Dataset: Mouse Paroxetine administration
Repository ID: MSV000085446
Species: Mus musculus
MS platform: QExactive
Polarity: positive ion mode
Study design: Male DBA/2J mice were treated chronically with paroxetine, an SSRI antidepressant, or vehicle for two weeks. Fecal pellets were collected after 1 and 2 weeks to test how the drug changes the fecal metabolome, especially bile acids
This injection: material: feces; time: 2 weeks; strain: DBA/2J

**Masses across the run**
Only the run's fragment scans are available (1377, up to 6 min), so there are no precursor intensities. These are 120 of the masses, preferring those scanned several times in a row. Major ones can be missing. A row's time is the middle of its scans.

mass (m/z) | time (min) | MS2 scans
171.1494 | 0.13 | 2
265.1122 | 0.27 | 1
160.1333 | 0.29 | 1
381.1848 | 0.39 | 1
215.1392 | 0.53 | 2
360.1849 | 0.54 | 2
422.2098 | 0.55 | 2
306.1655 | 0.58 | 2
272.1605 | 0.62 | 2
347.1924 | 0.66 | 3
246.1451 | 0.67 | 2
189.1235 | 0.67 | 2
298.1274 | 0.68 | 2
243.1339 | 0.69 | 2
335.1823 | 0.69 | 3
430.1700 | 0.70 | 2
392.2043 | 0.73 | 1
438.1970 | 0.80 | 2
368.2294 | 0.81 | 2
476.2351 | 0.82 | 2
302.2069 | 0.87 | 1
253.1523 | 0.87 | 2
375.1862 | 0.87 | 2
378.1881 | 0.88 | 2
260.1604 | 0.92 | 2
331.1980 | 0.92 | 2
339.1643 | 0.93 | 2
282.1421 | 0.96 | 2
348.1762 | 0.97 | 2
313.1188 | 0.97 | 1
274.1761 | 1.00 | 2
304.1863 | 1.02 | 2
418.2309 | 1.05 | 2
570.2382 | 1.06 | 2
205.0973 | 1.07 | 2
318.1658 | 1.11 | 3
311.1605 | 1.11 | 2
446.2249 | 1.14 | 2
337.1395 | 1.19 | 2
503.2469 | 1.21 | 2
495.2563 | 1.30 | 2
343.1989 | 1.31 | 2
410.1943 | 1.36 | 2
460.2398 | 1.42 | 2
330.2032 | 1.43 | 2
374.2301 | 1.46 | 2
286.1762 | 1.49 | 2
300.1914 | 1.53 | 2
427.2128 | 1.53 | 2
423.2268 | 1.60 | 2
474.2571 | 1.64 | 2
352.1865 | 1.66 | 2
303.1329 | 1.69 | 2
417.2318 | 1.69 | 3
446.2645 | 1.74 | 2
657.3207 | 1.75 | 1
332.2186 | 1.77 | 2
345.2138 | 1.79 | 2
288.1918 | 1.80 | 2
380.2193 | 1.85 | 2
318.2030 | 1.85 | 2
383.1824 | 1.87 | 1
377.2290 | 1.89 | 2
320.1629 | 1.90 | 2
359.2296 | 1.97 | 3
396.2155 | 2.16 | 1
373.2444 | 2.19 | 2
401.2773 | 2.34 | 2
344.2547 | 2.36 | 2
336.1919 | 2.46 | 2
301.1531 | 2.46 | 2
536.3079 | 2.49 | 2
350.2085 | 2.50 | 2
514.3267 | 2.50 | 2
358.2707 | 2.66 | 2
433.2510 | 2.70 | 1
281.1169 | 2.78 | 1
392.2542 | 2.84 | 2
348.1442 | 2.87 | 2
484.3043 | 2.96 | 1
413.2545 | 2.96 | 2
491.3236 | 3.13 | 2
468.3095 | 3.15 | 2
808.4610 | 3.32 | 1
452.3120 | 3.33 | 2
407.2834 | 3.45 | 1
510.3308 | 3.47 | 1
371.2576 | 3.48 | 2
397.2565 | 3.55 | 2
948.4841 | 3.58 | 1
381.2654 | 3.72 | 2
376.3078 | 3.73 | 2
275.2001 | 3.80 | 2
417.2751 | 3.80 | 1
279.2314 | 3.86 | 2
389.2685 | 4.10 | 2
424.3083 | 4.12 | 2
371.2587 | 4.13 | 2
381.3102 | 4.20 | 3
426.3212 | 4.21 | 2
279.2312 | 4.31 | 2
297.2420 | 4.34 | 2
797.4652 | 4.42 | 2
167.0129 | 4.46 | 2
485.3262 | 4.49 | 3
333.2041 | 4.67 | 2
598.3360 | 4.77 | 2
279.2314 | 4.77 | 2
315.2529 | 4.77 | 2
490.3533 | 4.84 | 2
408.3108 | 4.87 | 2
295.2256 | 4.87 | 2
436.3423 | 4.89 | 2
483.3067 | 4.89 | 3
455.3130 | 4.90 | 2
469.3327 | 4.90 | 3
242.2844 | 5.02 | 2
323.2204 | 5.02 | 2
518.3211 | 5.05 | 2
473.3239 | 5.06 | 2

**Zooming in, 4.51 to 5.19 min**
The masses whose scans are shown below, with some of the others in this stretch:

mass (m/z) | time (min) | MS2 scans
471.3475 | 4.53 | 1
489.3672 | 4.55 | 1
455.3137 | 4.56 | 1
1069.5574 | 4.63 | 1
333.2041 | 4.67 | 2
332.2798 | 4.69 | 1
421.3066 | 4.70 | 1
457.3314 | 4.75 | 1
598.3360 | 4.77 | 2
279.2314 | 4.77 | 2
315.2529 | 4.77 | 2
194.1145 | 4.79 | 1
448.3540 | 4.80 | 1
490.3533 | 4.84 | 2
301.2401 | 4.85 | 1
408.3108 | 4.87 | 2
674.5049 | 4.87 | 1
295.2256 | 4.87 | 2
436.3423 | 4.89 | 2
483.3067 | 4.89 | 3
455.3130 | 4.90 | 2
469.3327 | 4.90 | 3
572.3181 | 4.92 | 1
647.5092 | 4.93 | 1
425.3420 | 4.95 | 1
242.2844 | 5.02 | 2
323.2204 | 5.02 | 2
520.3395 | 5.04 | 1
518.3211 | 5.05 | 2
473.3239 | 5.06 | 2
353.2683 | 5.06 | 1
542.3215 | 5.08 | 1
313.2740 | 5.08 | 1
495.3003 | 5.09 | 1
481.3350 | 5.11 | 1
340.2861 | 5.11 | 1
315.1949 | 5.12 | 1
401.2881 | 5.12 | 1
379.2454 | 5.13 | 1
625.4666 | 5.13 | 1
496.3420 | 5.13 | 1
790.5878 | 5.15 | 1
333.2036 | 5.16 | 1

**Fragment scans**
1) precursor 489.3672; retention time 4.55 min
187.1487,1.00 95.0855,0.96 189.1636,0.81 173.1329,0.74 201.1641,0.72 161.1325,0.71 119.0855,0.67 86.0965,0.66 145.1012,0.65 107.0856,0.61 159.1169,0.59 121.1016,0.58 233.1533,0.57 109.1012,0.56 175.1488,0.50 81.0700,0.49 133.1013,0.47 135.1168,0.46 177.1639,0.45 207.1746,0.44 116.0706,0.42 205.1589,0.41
Low-mass fragments fit 173.1329 C13H17+, 161.1325 C12H17+, 159.1169 C12H15+, 145.1012 C11H13+, 135.1168 C10H15+, 133.1013 C10H13+, 121.1016 C9H13+, 119.0855 C9H11+, 116.0706 C5H10NO2+, 109.1012 C8H13+, 107.0856 C8H11+, 95.0855 C7H11+, 86.0965 C5H12N+, 81.0700 C6H9+. Ranked ion formulas (unconfirmed): C29H49N2O4+ 0.32.

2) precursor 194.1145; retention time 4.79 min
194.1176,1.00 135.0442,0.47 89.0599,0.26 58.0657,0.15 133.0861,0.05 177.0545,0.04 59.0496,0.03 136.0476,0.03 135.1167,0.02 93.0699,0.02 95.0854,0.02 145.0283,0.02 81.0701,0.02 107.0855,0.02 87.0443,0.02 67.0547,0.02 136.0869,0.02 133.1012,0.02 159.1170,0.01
Low-mass fragments fit 133.0861 C6H13O3+, 95.0854 C7H11+, 89.0599 C4H9O2+, 59.0496 C3H7O+, 58.0657 C3H8N+.

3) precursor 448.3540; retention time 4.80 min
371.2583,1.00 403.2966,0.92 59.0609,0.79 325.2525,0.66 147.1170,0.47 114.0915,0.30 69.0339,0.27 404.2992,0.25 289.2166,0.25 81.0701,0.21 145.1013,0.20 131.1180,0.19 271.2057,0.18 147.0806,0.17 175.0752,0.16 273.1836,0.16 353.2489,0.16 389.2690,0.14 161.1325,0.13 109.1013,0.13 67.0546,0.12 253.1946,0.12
Mass differences fit C2H7N to 403.2966. Low-mass fragments fit 161.1325 C12H17+, 147.1170 C11H15+, 145.1013 C11H13+, 109.1013 C8H13+, 81.0701 C6H9+, 69.0339 C4H5O+, 67.0546 C5H7+, 59.0609 C2H7N2+. Ranked ion formulas (unconfirmed): C26H46N3O3+ 0.32.

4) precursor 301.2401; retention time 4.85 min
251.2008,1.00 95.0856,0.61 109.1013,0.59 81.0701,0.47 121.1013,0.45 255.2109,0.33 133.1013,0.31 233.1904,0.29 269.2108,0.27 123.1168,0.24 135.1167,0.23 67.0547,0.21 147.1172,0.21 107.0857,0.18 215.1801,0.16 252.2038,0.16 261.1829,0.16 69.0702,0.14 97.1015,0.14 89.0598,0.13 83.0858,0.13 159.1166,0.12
Low-mass fragments fit 123.1168 C9H15+, 109.1013 C8H13+, 97.1015 C7H13+, 95.0856 C7H11+, 89.0598 C4H9O2+, 83.0858 C6H11+, 81.0701 C6H9+, 69.0702 C5H9+, 67.0547 C5H7+.

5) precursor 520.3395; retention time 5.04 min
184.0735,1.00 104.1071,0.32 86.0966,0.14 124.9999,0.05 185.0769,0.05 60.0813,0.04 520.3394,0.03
Lipid: LPC 18:2 (C26H50NO7P, [M+H]+).
Annotated peaks: 520.3394: C26H51NO7P+ precursor; 184.0735: C5H15NO4P+; 124.9999: C2H6O4P+; 104.1071: C5H14NO+; 86.0966: C5H12N+

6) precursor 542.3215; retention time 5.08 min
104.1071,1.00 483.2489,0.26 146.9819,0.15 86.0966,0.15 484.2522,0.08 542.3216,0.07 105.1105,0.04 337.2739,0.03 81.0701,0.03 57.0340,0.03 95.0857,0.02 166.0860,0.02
Comes out with scan 5, and together they fit one molecule, C26H50NO7P, as [M+H]+ there and [M+Na]+ here. That would make the ion C26H50NNaO7P+.
Annotated peaks: 542.3216: C26H50NNaO7P+ precursor; 483.2489: C23H41NaO7P+ (loss of C3H9N); 146.9819: C2H5NaO4P+; 104.1071: C5H14NO+; 86.0966: C5H12N+

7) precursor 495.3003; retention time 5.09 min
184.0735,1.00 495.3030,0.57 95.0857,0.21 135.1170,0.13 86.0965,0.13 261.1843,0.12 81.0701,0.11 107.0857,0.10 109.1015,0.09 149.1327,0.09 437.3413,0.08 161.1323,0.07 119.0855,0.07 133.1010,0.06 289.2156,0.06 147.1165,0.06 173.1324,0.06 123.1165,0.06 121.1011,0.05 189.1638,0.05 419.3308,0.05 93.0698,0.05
Low-mass fragments fit 173.1324 C13H17+, 161.1323 C12H17+, 149.1327 C11H17+, 147.1165 C11H15+, 135.1170 C10H15+, 133.1010 C10H13+, 123.1165 C9H15+, 121.1011 C9H13+, 119.0855 C9H11+, 109.1015 C8H13+, 107.0857 C8H11+, 95.0857 C7H11+, 93.0698 C7H9+, 86.0965 C5H12N+, 81.0701 C6H9+. Ranked ion formulas (unconfirmed): C25H43N4O4S+ 0.09.

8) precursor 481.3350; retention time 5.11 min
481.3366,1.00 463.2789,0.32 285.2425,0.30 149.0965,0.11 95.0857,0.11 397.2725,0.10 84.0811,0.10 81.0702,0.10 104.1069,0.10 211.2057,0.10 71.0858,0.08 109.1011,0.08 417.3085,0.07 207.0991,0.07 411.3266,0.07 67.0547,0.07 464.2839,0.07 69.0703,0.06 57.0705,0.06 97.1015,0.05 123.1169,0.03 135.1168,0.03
Low-mass fragments fit 149.0965 C10H13O+, 135.1168 C10H15+, 123.1169 C9H15+, 109.1011 C8H13+, 104.1069 C5H14NO+, 97.1015 C7H13+, 95.0857 C7H11+, 84.0811 C5H10N+, 81.0702 C6H9+, 71.0858 C5H11+, 69.0703 C5H9+, 67.0547 C5H7+, 57.0705 C4H9+.

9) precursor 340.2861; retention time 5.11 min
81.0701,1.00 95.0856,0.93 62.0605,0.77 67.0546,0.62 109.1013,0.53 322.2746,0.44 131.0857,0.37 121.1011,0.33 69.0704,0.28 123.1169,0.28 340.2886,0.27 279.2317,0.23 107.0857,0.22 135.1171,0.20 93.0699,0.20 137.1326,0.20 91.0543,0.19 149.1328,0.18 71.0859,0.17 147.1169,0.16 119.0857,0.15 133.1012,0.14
A weak lead: NAE 18:2;O, C20H37NO3, [M+H]+. (p = 0.53).
Annotated peaks: 340.2886: C20H38NO3+ precursor; 322.2746: C20H36NO2+ (loss of H2O); 279.2317: C18H31O2+ (loss of C2H7NO); 149.1328: C11H17+; 147.1169: C11H15+; 137.1326: C10H17+; 135.1171: C10H15+; 133.1012: C10H13+; 131.0857: C10H11+; 123.1169: C9H15+; 121.1011: C9H13+; 119.0857: C9H11+; 109.1013: C8H13+; 107.0857: C8H11+; 95.0856: C7H11+; 93.0699: C7H9+; 91.0543: C7H7+; 81.0701: C6H9+; 71.0859: C5H11+; 69.0704: C5H9+; 67.0546: C5H7+; 62.0605: C2H8NO+

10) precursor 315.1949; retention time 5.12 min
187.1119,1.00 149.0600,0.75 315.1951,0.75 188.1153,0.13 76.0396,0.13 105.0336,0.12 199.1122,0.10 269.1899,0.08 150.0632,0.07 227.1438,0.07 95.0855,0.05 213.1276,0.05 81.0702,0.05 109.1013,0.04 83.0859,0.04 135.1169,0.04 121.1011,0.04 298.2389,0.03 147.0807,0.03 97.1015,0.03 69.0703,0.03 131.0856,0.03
Tentatively CC(C)c1ccc2c(c1)C(=O)CC1C(C)(C(=O)O)CCCC21C (C20H26O3, [M+H]+). (p = 0.67).
Possible structures for C20H26O3 [M+H]+ (probability): CC(C)c1ccc2c(c1)C(=O)CC1C(C)(C(=O)O)CCCC21C 0.67; CC(C)c1ccc2c(c1)CC(=O)C1C(C)(C(=O)O)CCCC21C 0.05; CC(C)c1ccc2c(c1)C(=O)CC1(C)C(C(=O)O)CCCC21C 0.04; CC(C)c1ccc2c(c1)C(=O)CC1C(C)(OC=O)CCCC21C 0.03; not listed 0.21
Annotated peaks: 315.1951: C20H27O3+ precursor; 269.1899: C19H25O+ (loss of CH2O2); 227.1438: C16H19O+ (loss of C4H8O2); 213.1276: C15H17O+; 199.1122: C14H15O+; 187.1119: C13H15O+; 149.0600: C9H9O2+; 135.1169: C10H15+; 109.1013: C8H13+; 105.0336: C7H5O+; 95.0855: C7H11+; 83.0859: C6H11+; 81.0702: C6H9+

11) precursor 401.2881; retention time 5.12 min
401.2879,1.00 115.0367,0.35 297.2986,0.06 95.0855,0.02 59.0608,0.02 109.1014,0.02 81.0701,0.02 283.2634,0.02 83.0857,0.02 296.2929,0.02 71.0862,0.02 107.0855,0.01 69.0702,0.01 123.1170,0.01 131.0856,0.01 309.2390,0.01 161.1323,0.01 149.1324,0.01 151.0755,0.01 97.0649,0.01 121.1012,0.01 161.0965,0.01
Best ion formula, uncertain: C20H42NaO6+. A better scan would help confirm this. (p = 0.72).
Annotated peaks: 401.2879: C20H42NaO6+ precursor; 283.2634: C18H35O2+; 115.0367: C3H8NaO3+; 109.1014: C8H13+; 95.0855: C7H11+; 83.0857: C6H11+; 81.0701: C6H9+; 71.0862: C5H11+

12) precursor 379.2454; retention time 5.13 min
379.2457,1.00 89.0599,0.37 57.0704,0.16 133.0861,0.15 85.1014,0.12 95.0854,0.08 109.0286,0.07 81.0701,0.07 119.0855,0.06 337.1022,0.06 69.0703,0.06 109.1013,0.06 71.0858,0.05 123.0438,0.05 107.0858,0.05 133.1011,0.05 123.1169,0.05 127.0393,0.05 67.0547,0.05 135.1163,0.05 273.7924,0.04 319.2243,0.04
Best ion formula, uncertain: C20H36NaO5+. This ion alone may not settle the call. (p = 0.85).
Annotated peaks: 379.2457: C20H36NaO5+ precursor; 319.2243: C18H32NaO3+ (loss of C2H4O2); 135.1163: C10H15+; 133.1011: C10H13+; 127.0393: C6H7O3+; 123.1169: C9H15+; 123.0438: C7H7O2+; 119.0855: C9H11+; 109.1013: C8H13+; 109.0286: C6H5O2+; 107.0858: C8H11+; 95.0854: C7H11+; 85.1014: C6H13+; 81.0701: C6H9+; 71.0858: C5H11+; 69.0703: C5H9+; 67.0547: C5H7+; 57.0704: C4H9+

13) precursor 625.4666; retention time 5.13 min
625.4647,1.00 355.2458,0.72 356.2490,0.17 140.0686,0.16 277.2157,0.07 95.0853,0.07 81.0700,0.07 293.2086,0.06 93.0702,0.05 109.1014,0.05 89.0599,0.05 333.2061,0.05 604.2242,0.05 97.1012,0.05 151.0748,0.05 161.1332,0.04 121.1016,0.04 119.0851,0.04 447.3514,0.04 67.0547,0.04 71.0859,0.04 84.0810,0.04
Likely formula C34H66O8 ([M+Na]+, ion C34H66NaO8+). (p = 0.76). Likely class: Fatty Acyls. This ion alone may not settle the call.
Annotated peaks: 625.4647: C34H66NaO8+ precursor; 355.2458: C18H36NaO5+; 333.2061: C20H29O4+; 293.2086: C16H30NaO3+; 161.1332: C12H17+; 151.0748: C9H11O2+; 121.1016: C9H13+; 119.0851: C9H11+; 109.1014: C8H13+; 97.1012: C7H13+; 95.0853: C7H11+; 93.0702: C7H9+; 81.0700: C6H9+; 71.0859: C5H11+; 67.0547: C5H7+

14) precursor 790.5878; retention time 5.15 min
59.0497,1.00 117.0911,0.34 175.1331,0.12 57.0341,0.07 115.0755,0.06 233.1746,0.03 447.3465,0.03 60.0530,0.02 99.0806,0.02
[M+NH4]+ of C39H80O14, probably CC(O)COC(C)COC(C)COC(C)COC(C)COC(C)COC(C)COC(C)COC(C)COC(C)COC(C)COC(C)COC(C)CO. (p = 0.77).
Possible structures for C39H80O14 [M+NH4]+ (probability): CC(O)COC(C)COC(C)COC(C)COC(C)COC(C)COC(C)COC(C)COC(C)COC(C)COC(C)COC(C)COC(C)CO 0.77; not listed 0.23
Annotated peaks: 175.1331: C9H19O3+; 117.0911: C6H13O2+; 115.0755: C6H11O2+; 59.0497: C3H7O+; 57.0341: C3H5O+

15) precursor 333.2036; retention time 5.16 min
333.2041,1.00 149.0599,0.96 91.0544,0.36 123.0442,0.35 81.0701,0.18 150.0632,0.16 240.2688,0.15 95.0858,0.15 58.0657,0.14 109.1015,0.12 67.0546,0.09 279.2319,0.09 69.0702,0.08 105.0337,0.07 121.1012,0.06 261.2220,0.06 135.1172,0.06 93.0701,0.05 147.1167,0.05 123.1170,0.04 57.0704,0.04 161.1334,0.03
Best ion formula, uncertain: C18H30NaO4+. (p = 0.58).
Annotated peaks: 333.2041: C18H30NaO4+ precursor; 149.0599: C9H9O2+; 147.1167: C11H15+; 135.1172: C10H15+; 123.1170: C9H15+; 123.0442: C7H7O2+; 121.1012: C9H13+; 109.1015: C8H13+; 105.0337: C7H5O+; 95.0858: C7H11+; 93.0701: C7H9+; 91.0544: C7H7+; 81.0701: C6H9+; 69.0702: C5H9+; 67.0546: C5H7+; 57.0704: C4H9+

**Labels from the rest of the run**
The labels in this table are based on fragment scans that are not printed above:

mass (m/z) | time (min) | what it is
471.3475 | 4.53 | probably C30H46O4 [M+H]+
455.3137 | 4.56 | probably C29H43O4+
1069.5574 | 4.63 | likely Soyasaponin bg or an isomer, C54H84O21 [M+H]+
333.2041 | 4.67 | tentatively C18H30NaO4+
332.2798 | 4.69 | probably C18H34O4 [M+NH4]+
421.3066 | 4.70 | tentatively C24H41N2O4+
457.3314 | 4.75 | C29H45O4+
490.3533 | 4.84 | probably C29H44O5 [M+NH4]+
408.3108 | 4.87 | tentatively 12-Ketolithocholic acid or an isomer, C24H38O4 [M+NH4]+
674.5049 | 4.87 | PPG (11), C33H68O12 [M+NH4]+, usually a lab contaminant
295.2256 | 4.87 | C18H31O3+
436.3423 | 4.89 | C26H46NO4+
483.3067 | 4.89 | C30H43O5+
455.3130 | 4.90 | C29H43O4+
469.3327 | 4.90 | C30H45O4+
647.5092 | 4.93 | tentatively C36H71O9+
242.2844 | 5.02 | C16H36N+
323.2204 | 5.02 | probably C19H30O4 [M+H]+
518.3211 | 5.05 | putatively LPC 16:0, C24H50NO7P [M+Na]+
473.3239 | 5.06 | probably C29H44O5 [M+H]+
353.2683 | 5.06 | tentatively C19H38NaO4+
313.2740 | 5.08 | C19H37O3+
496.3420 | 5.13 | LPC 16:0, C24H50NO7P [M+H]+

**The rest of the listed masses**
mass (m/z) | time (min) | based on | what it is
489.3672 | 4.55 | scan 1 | unassigned
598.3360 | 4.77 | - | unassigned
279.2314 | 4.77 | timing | probably [M+H-2H2O]+ of the molecule that gives 332.2798 (C18H34O4)
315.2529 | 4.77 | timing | probably [M+H]+ of the molecule that gives 332.2798 (C18H34O4)
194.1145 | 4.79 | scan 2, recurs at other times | unassigned (perhaps background, or a peak's tail)
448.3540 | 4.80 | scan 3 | unassigned
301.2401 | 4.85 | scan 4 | unassigned
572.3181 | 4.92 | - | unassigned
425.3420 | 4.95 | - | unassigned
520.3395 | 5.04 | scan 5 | LPC 18:2, C26H50NO7P [M+H]+
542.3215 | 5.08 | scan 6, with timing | probably [M+Na]+ of the molecule that gives 520.3395 (LPC 18:2)
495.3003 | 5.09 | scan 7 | unassigned
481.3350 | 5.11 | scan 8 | unassigned
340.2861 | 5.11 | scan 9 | tentatively NAE 18:2;O, C20H37NO3 [M+H]+
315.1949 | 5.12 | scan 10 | tentatively CC(C)c1ccc2c(c1)C(=O)CC1C(C)(C(=O)O)CCCC21C, C20H26O3 [M+H]+
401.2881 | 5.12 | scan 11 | tentatively C20H42NaO6+
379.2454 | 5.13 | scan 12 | tentatively C20H36NaO5+
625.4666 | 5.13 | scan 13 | probably C34H66O8 [M+Na]+
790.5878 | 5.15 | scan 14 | likely CC(O)COC(C)COC(C)COC(C)COC(C)COC(C)COC(C)COC(C)COC(C)COC(C)COC(C)COC(C)COC(C)CO, C39H80O14 [M+NH4]+, usually a lab contaminant
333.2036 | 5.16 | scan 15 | tentatively C18H30NaO4+

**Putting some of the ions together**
- At 4.69 min, 3 masses probably come from one molecule, C18H34O4: 332.2798 [M+NH4]+, 315.2529 [M+H]+ and 279.2314 [M+H-2H2O]+.
- At 5.04 min, 2 masses probably come from one molecule, LPC 18:2 (C26H50NO7P): 520.3395 [M+H]+ and 542.3215 [M+Na]+.